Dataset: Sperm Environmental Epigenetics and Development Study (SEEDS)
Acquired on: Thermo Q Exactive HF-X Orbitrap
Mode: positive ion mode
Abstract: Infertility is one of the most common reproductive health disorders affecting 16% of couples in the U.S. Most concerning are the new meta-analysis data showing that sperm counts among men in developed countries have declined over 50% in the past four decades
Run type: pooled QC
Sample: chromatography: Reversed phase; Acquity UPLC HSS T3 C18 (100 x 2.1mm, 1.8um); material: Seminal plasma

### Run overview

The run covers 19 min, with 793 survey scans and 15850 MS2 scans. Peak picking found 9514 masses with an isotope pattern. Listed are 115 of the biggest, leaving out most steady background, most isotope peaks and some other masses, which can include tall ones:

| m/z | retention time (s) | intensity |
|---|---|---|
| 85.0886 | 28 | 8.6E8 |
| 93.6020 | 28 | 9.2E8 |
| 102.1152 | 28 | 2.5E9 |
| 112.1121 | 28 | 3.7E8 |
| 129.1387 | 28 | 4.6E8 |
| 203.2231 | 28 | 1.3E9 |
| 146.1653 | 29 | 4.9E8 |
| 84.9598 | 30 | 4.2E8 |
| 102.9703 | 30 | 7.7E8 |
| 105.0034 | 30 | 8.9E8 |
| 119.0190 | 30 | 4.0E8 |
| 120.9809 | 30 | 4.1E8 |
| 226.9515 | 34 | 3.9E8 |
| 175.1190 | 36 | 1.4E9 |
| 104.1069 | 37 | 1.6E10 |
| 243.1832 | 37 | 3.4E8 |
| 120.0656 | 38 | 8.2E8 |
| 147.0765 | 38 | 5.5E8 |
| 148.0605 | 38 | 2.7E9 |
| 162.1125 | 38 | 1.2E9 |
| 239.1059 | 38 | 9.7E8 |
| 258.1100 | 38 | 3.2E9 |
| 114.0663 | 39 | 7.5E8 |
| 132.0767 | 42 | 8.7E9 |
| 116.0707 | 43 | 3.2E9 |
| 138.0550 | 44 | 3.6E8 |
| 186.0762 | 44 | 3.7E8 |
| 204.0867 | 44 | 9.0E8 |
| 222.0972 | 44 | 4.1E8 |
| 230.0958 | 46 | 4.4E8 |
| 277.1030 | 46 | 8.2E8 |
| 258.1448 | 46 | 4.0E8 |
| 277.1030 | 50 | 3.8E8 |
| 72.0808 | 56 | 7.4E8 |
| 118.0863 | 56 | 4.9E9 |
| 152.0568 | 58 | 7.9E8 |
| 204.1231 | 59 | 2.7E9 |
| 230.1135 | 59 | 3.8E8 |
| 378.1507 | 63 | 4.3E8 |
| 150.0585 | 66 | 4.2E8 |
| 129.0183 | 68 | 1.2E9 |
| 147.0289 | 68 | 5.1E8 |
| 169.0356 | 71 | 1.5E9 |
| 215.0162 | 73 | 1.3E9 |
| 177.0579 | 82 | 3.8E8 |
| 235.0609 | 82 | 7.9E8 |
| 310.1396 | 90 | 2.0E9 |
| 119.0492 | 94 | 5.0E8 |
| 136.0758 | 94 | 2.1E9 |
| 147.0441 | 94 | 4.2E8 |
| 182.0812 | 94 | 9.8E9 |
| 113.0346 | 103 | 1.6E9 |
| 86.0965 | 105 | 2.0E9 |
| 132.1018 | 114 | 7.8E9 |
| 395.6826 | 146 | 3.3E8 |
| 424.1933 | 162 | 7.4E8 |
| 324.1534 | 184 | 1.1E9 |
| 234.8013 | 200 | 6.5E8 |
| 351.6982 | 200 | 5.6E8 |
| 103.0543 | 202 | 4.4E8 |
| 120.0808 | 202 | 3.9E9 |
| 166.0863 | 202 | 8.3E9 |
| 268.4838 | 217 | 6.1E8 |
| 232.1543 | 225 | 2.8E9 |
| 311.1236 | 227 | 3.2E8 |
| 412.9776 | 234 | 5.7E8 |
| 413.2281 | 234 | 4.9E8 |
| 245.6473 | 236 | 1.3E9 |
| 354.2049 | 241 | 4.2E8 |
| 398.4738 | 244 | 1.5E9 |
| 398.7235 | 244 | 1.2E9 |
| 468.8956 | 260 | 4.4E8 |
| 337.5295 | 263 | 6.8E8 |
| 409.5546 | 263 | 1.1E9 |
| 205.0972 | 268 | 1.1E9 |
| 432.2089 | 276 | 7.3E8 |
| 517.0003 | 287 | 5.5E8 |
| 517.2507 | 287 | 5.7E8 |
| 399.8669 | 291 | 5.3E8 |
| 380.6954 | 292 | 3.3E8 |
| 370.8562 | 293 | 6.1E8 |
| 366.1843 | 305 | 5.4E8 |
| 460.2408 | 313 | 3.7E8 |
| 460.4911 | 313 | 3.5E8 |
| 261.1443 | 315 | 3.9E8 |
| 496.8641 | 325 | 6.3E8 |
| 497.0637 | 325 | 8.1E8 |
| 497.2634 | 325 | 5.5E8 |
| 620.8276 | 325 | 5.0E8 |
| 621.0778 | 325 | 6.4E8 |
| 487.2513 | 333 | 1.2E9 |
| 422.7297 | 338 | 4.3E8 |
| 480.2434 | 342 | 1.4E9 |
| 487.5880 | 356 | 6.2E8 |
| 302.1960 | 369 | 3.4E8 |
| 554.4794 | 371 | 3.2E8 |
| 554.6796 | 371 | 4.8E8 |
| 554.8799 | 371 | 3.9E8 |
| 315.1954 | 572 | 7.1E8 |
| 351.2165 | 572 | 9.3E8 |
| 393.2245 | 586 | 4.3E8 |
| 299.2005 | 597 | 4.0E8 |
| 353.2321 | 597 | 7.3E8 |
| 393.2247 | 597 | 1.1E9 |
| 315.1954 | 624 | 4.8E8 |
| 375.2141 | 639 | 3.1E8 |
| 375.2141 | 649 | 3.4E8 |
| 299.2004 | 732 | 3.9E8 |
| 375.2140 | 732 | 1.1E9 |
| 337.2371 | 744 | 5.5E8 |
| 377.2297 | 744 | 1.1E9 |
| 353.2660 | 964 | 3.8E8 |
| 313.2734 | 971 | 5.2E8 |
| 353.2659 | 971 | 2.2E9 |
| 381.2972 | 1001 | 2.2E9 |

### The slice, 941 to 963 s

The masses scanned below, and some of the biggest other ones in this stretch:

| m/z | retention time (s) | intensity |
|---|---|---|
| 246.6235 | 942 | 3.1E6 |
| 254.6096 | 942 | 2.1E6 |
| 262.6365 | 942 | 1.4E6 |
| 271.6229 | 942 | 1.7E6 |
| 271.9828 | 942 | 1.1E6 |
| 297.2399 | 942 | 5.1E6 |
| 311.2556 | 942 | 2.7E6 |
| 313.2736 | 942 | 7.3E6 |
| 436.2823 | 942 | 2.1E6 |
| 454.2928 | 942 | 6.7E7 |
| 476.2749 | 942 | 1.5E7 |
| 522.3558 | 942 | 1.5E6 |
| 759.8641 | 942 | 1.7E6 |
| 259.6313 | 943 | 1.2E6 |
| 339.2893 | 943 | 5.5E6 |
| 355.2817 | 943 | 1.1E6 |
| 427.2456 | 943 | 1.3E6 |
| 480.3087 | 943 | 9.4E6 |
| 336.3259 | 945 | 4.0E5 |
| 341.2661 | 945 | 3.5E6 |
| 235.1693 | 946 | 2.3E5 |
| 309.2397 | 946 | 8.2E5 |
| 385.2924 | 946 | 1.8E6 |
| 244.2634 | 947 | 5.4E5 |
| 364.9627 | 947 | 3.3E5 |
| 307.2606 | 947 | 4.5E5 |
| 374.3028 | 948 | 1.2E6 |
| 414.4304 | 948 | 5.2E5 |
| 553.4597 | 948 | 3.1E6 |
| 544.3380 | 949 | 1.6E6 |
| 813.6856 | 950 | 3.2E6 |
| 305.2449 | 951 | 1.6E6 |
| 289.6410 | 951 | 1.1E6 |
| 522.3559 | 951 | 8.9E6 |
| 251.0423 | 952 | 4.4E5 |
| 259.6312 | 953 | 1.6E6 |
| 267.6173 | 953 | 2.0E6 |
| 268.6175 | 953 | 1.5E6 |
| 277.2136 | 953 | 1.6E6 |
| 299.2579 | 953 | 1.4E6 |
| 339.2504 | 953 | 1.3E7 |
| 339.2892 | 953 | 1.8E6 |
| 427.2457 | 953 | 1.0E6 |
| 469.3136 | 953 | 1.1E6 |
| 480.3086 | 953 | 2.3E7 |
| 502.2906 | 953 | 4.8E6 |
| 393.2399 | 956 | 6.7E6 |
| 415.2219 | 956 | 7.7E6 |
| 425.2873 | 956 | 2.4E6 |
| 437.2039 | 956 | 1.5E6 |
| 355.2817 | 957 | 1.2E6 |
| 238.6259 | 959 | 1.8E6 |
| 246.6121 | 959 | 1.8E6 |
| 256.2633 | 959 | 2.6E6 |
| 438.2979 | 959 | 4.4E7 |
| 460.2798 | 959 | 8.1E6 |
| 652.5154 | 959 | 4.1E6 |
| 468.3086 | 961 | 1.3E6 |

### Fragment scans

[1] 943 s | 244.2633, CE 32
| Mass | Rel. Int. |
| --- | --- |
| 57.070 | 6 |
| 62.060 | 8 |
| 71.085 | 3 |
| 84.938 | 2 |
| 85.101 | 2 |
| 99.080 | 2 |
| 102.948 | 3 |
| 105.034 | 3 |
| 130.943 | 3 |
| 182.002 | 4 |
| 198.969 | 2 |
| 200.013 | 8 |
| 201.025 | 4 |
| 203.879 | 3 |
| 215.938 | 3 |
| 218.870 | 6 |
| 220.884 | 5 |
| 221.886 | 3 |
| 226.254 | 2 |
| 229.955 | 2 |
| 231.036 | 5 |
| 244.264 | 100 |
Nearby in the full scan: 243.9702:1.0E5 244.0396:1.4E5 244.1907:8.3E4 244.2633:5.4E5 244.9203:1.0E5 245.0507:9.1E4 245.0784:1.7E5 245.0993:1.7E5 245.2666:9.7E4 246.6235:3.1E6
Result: Likely formula C15H33NO ([M+H]+, ion C15H34NO+).

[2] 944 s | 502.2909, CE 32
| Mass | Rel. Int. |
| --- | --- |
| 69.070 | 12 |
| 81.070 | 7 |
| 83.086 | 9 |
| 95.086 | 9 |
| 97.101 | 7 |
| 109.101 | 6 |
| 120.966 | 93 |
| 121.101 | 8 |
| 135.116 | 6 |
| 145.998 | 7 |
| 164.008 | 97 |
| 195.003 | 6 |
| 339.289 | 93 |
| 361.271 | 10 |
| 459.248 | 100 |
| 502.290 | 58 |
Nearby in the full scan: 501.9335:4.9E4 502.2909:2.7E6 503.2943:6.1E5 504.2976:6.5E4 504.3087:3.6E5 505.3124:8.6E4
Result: The ion is C23H46NNaO7P+.
Annotated peaks: 69.070: C5H9+; 81.070: C6H9+; 83.086: C6H11+; 95.086: C7H11+; 97.101: C7H13+; 109.101: C8H13+; 121.101: C9H13+; 135.116: C10H15+; 145.998: C2H6NNaO3P+; 164.008: C2H8NNaO4P+; 195.003: C3H9NaO6P+; 339.289: C21H39O3+; 361.271: C21H38NaO3+; 459.248: C21H41NaO7P+; 502.290: C23H46NNaO7P+ precursor

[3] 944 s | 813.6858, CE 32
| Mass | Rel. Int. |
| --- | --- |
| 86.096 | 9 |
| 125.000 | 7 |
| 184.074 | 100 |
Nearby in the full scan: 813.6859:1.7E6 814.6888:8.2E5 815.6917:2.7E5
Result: Lipid: SM 42:2;O2 (C47H93N2O6P, [M+H]+).
Annotated peaks: 86.096: C5H12N+; 125.000: C2H6O4P+; 184.074: C5H15NO4P+

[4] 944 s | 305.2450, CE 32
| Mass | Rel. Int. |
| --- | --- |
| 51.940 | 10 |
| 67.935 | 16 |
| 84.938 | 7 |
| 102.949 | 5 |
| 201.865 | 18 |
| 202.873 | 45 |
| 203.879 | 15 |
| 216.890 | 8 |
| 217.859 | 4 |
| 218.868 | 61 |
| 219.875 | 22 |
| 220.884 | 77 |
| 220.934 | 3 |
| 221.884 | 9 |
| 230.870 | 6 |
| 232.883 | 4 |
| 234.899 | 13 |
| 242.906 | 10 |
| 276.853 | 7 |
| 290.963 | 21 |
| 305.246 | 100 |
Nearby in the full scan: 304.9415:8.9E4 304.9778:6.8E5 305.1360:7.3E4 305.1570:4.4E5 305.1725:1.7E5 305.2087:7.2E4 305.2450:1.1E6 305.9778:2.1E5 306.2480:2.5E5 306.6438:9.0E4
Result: The ion is C18H34NaO2+. This ion alone may not settle the call. Much of the strong signal is not assigned to this ion. The spectrum may be mixed.

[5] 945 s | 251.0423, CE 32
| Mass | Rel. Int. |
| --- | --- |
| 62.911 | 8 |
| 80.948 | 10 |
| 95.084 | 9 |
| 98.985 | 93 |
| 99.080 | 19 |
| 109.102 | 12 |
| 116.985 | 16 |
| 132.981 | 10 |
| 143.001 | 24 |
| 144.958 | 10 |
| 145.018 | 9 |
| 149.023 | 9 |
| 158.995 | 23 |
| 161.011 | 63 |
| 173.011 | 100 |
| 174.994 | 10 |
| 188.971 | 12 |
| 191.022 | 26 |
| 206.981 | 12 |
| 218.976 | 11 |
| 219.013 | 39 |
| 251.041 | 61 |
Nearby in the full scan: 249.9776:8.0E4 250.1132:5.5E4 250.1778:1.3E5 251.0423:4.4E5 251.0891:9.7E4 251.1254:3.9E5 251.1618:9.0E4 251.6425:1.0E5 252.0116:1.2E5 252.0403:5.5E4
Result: Likely metal adduct ion. The spectrum may be mixed.

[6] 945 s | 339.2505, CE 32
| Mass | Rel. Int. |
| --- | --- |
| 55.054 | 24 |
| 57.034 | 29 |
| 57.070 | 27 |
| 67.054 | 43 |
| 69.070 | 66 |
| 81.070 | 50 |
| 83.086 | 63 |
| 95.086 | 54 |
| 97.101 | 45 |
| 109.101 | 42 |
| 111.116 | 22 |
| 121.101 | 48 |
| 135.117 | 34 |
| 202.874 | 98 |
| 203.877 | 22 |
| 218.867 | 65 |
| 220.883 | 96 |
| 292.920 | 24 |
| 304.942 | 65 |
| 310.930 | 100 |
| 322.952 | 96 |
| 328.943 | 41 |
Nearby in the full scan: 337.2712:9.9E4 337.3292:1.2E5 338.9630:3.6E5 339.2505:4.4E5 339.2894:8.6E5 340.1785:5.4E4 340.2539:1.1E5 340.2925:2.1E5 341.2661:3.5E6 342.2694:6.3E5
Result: Ion formula probably C18H36NaO4+. This ion alone may not settle the call. The spectrum may be mixed.

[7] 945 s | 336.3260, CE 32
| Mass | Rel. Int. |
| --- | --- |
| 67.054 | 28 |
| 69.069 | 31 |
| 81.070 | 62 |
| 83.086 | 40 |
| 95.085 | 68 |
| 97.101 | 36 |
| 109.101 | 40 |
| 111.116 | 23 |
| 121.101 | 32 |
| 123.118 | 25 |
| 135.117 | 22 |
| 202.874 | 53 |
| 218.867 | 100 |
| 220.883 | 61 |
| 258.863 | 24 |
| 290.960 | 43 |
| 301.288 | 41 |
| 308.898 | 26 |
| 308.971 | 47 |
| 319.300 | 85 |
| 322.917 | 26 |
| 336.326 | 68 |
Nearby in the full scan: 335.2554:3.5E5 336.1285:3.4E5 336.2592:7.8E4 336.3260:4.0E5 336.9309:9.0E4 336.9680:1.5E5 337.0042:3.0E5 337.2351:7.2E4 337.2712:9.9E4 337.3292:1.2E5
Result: The ion is C22H42NO+. The spectrum may be mixed.
Annotated peaks: 67.054: C5H7+; 69.069: C5H9+; 81.070: C6H9+; 83.086: C6H11+; 95.085: C7H11+; 97.101: C7H13+; 109.101: C8H13+; 111.116: C8H15+; 121.101: C9H13+; 135.117: C10H15+; 319.300: C22H39O+; 336.326: C22H42NO+ precursor

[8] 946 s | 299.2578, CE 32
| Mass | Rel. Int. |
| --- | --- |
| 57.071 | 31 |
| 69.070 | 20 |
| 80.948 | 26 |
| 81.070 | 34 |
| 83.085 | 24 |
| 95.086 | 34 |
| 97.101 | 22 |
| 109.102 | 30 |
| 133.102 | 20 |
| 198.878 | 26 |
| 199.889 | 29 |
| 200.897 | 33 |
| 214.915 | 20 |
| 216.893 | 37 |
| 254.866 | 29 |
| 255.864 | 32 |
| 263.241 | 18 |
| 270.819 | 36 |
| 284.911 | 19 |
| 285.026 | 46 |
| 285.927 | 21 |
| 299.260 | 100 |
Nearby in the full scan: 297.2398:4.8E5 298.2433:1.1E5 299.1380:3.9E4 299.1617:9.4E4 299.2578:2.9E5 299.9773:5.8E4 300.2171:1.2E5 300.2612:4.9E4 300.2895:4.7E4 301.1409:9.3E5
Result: The ion is C18H35O3+.

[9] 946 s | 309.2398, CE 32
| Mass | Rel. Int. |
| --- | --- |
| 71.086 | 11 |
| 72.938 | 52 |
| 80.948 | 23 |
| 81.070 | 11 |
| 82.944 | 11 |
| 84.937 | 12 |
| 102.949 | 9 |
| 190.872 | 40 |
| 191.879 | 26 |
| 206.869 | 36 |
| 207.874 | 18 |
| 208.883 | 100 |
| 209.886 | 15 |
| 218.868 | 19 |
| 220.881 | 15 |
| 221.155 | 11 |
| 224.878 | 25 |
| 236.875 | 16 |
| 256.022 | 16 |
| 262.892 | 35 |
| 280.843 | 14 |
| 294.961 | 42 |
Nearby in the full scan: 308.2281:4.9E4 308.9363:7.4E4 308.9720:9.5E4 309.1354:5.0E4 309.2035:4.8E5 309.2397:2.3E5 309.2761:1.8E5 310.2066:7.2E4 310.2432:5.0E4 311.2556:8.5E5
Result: Small ions: 81.070 C6H9+, 71.086 C5H11+. The spectrum may be mixed.

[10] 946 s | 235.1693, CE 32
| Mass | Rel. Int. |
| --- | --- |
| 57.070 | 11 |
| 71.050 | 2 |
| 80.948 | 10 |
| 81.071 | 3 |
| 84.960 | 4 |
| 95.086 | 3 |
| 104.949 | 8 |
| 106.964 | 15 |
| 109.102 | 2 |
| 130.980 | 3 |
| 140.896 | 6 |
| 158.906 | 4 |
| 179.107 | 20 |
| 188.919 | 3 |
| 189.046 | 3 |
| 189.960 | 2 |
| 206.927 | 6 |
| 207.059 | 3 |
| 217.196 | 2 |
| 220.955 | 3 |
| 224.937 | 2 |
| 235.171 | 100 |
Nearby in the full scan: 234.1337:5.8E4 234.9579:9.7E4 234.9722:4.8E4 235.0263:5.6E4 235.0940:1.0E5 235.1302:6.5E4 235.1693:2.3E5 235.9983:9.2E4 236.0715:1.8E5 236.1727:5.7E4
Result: Neutral losses: C4H8 to 179.107. Small ions: 95.086 C7H11+, 57.070 C4H9+. The spectrum may be mixed.

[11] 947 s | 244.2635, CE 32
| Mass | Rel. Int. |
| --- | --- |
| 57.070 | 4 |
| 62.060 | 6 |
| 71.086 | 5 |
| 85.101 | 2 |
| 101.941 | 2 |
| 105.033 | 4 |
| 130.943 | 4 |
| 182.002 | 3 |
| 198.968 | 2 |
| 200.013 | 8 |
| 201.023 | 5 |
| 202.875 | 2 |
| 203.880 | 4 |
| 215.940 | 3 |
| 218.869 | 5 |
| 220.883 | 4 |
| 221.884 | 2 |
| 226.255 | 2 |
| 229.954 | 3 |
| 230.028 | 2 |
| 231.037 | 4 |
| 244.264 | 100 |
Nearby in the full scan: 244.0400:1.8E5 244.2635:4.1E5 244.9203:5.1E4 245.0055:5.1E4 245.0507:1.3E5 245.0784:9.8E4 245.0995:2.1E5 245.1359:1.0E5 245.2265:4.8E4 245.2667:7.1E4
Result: Likely formula C15H33NO ([M+H]+, ion C15H34NO+).

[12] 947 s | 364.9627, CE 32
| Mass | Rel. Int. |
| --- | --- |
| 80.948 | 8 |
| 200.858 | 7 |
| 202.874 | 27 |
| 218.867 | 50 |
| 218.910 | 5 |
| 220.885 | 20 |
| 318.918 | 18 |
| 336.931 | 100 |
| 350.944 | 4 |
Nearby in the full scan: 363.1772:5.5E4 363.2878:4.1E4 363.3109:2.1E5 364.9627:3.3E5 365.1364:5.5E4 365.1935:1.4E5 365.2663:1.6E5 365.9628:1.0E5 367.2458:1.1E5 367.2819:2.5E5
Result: Likely inorganic or metal-containing ion. The spectrum may be mixed.

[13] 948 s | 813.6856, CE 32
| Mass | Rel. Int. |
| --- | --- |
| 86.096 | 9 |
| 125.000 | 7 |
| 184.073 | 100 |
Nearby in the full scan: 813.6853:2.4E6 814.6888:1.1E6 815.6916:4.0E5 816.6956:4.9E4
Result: SM 42:2;O2, C47H93N2O6P, [M+H]+; sphingomyelin by its class-specific fragments. Only the total of carbons and double bonds is known.
Annotated peaks: 86.096: C5H12N+; 125.000: C2H6O4P+; 184.073: C5H15NO4P+

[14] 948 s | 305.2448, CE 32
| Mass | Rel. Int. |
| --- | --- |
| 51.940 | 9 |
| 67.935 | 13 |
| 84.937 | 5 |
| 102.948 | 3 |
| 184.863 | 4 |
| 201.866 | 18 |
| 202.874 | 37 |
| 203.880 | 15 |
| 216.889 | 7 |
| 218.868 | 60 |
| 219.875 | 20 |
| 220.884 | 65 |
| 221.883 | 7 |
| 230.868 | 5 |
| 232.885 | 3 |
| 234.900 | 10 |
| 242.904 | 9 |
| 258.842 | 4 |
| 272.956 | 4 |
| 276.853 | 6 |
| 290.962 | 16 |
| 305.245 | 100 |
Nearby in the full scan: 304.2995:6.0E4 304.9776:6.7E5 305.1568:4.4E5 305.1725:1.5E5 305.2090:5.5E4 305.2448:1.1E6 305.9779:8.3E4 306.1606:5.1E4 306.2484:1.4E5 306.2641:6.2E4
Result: The ion is C18H34NaO2+. This ion alone may not settle the call. The spectrum may be mixed.

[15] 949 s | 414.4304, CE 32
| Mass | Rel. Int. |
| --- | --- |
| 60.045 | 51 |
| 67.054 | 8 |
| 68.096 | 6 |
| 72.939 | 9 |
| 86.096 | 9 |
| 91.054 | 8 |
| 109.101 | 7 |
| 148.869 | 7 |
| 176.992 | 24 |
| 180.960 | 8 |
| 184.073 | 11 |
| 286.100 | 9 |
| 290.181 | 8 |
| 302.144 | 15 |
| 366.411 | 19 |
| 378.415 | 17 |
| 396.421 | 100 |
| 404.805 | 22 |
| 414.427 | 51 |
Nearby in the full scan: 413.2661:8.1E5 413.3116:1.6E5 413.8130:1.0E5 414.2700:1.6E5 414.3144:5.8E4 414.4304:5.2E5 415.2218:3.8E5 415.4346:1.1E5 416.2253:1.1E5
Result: Ion formula probably C26H56NO2+.
Annotated peaks: 60.045: C2H6NO+; 67.054: C5H7+; 86.096: C5H12N+; 109.101: C8H13+; 396.421: C26H54NO+; 414.427: C26H56NO2+ precursor

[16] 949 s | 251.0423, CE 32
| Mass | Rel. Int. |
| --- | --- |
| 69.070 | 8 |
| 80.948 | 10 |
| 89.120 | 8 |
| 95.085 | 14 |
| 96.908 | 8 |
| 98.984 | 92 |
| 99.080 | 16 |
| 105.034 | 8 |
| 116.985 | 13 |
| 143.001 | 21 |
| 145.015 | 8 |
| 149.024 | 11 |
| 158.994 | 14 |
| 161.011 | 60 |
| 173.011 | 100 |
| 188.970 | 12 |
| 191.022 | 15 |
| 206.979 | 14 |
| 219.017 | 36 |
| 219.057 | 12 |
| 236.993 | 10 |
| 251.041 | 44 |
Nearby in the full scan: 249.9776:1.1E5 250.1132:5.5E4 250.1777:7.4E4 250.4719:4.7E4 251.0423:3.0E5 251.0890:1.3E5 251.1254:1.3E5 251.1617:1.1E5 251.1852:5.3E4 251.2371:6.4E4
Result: Likely metal adduct ion. The spectrum may be mixed.

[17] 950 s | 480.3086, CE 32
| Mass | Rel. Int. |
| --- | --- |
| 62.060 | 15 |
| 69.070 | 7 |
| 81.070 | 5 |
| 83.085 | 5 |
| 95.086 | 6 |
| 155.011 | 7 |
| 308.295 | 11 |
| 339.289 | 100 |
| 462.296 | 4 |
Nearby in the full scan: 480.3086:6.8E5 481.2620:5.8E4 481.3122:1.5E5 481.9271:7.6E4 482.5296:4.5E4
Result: lysophosphatidylethanolamine; LPE 18:1; C23H46NO7P; [M+H]+.
Annotated peaks: 62.060: C2H8NO+; 69.070: C5H9+; 81.070: C6H9+; 83.085: C6H11+; 95.086: C7H11+; 155.011: C3H8O5P+; 308.295: C20H38NO+; 339.289: C21H39O3+

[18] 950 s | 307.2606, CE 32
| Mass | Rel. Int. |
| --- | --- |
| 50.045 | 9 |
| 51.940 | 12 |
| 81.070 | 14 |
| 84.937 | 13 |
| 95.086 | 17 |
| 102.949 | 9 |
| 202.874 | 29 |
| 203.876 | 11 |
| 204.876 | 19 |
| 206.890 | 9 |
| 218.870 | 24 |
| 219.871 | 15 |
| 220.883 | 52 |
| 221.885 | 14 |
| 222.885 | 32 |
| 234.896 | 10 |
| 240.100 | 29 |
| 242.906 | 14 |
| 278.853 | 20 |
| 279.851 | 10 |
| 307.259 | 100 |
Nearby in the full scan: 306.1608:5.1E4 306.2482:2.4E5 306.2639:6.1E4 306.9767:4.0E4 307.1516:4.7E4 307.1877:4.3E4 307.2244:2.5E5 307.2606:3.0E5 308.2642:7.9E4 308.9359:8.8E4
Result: Small ions: 95.086 C7H11+, 81.070 C6H9+. The spectrum may be mixed.

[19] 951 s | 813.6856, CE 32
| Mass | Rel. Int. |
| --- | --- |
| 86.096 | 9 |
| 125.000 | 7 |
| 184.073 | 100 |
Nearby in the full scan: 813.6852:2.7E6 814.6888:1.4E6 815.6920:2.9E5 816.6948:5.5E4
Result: Level 3: SM 42:2;O2 | C47H93N2O6P | [M+H]+.
Annotated peaks: 86.096: C5H12N+; 125.000: C2H6O4P+; 184.073: C5H15NO4P+

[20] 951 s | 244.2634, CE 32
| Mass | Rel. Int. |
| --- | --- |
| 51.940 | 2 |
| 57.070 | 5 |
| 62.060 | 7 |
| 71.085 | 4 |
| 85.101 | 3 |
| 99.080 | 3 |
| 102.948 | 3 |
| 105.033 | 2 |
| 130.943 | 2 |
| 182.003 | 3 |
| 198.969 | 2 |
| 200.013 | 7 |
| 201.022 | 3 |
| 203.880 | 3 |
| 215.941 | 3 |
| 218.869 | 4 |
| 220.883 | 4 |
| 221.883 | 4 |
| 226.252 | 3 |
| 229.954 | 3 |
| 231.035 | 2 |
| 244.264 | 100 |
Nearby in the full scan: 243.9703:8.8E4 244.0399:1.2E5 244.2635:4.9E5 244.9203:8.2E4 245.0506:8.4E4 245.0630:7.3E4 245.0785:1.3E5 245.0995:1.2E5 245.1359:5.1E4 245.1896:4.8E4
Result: Likely formula C15H33NO ([M+H]+, ion C15H34NO+).

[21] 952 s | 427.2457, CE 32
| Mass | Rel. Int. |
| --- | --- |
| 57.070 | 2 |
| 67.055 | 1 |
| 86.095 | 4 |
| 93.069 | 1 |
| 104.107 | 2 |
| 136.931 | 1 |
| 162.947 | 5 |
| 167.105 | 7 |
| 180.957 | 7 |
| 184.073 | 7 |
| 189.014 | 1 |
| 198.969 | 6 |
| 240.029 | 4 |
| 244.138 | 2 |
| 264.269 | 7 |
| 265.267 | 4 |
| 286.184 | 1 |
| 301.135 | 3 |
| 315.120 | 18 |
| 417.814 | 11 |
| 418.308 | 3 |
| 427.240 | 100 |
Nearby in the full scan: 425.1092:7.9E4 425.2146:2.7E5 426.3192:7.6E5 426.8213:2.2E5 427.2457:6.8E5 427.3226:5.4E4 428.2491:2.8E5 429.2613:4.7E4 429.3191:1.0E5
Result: Small ions: 104.107 C5H14NO+, 67.055 C5H7+, 57.070 C4H9+.

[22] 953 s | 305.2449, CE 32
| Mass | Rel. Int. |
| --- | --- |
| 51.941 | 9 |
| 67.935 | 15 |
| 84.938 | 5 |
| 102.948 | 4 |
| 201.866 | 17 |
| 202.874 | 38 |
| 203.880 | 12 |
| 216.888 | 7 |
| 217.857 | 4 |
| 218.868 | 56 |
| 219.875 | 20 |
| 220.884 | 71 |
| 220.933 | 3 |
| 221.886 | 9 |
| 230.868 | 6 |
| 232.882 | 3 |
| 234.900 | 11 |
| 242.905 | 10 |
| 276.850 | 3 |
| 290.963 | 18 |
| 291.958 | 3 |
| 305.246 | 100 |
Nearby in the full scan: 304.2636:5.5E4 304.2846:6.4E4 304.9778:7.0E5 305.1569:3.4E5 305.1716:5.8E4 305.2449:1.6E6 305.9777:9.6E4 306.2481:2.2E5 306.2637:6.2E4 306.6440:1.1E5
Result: The ion is C18H34NaO2+. This ion alone may not settle the call.

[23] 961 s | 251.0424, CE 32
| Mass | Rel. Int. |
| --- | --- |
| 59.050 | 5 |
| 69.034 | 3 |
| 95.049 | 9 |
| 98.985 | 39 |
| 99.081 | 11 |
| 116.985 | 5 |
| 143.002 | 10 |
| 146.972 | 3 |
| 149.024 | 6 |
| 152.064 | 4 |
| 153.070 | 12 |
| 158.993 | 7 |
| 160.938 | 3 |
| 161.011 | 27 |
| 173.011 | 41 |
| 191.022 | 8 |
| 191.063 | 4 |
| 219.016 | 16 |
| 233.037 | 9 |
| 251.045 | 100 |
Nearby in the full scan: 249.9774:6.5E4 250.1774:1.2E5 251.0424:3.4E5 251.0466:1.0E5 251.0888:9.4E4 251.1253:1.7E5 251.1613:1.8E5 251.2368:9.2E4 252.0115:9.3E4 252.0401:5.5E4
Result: Likely metal adduct ion. The spectrum may be mixed.

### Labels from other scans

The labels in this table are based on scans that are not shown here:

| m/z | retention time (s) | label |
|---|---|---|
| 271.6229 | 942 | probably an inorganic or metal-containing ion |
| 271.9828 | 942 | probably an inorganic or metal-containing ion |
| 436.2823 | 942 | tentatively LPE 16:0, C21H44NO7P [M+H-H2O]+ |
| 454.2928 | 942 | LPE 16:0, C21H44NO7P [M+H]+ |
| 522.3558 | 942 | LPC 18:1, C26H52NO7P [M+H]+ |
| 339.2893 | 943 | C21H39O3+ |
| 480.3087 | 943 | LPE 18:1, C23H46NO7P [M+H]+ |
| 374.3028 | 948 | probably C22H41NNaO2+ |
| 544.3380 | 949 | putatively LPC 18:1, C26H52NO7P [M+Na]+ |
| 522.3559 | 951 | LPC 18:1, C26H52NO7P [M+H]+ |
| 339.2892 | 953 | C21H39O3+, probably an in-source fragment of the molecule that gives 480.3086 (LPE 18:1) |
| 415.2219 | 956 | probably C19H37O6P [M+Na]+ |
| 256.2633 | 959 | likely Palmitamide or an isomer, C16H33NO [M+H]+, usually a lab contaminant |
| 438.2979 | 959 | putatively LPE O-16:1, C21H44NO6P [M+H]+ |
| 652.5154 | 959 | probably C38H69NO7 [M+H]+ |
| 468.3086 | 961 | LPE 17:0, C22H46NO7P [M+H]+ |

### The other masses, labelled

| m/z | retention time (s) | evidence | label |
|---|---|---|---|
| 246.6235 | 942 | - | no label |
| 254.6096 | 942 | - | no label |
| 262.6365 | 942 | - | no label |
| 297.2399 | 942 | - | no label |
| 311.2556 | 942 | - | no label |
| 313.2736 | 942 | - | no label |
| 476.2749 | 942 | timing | probably [M+Na]+ of the molecule that gives 454.2928 (LPE 16:0) |
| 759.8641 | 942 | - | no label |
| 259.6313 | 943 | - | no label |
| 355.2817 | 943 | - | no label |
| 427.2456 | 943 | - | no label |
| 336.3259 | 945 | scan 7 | C22H42NO+ (the spectrum may be mixed) |
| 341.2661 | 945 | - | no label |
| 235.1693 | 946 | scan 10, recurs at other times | no label (perhaps background, or a peak's tail) |
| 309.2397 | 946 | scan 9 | no label |
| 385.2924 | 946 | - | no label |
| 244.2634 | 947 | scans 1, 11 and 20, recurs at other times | probably C15H33NO [M+H]+ (perhaps background, or a peak's tail) |
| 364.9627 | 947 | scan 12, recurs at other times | probably an inorganic or metal-containing ion (perhaps background, or a peak's tail) |
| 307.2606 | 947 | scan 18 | no label |
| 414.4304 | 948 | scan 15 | tentatively C26H56NO2+ |
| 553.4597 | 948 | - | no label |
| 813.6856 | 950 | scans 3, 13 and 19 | SM 42:2;O2, C47H93N2O6P [M+H]+ |
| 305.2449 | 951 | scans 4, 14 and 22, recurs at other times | probably C18H34NaO2+ (the spectrum may be mixed) (perhaps background, or a peak's tail) |
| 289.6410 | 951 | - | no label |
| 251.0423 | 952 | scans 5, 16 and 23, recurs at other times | probably a metal adduct ion (perhaps background, or a peak's tail) |
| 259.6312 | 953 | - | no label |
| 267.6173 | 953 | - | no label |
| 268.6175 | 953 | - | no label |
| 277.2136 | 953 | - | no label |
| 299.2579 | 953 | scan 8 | probably C18H35O3+ |
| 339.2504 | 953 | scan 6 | tentatively C18H36NaO4+ (the spectrum may be mixed) |
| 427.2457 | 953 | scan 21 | no label |
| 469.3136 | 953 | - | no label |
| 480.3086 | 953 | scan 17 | LPE 18:1, C23H46NO7P [M+H]+ |
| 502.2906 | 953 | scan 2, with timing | probably [M+Na]+ of the molecule that gives 480.3086 (LPE 18:1) |
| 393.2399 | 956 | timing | probably [M+H]+ of the molecule that gives 415.2219 (C19H37O6P) |
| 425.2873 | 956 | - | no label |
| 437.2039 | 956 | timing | probably [M+2Na-H]+ of the molecule that gives 415.2219 (C19H37O6P) |
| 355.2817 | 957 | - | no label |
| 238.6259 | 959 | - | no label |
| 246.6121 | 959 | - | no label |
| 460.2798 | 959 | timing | probably [M+Na]+ of the molecule that gives 438.2979 (putatively LPE O-16:1) |

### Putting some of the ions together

- At 942 s, 2 masses probably come from one molecule, LPE 16:0 (C21H44NO7P): 454.2928 [M+H]+ and 476.2749 [M+Na]+.
- At 953 s, 3 masses probably come from one molecule, LPE 18:1 (C23H46NO7P): 480.3086 [M+H]+, 502.2906 [M+Na]+ and 339.2892 fragment.
- At 956 s, 3 masses probably come from one molecule, C19H37O6P: 415.2219 [M+Na]+, 393.2399 [M+H]+ and 437.2039 [M+2Na-H]+.
- At 959 s, 2 masses probably come from one molecule, putatively LPE O-16:1 (C21H44NO6P): 438.2979 [M+H]+ and 460.2798 [M+Na]+.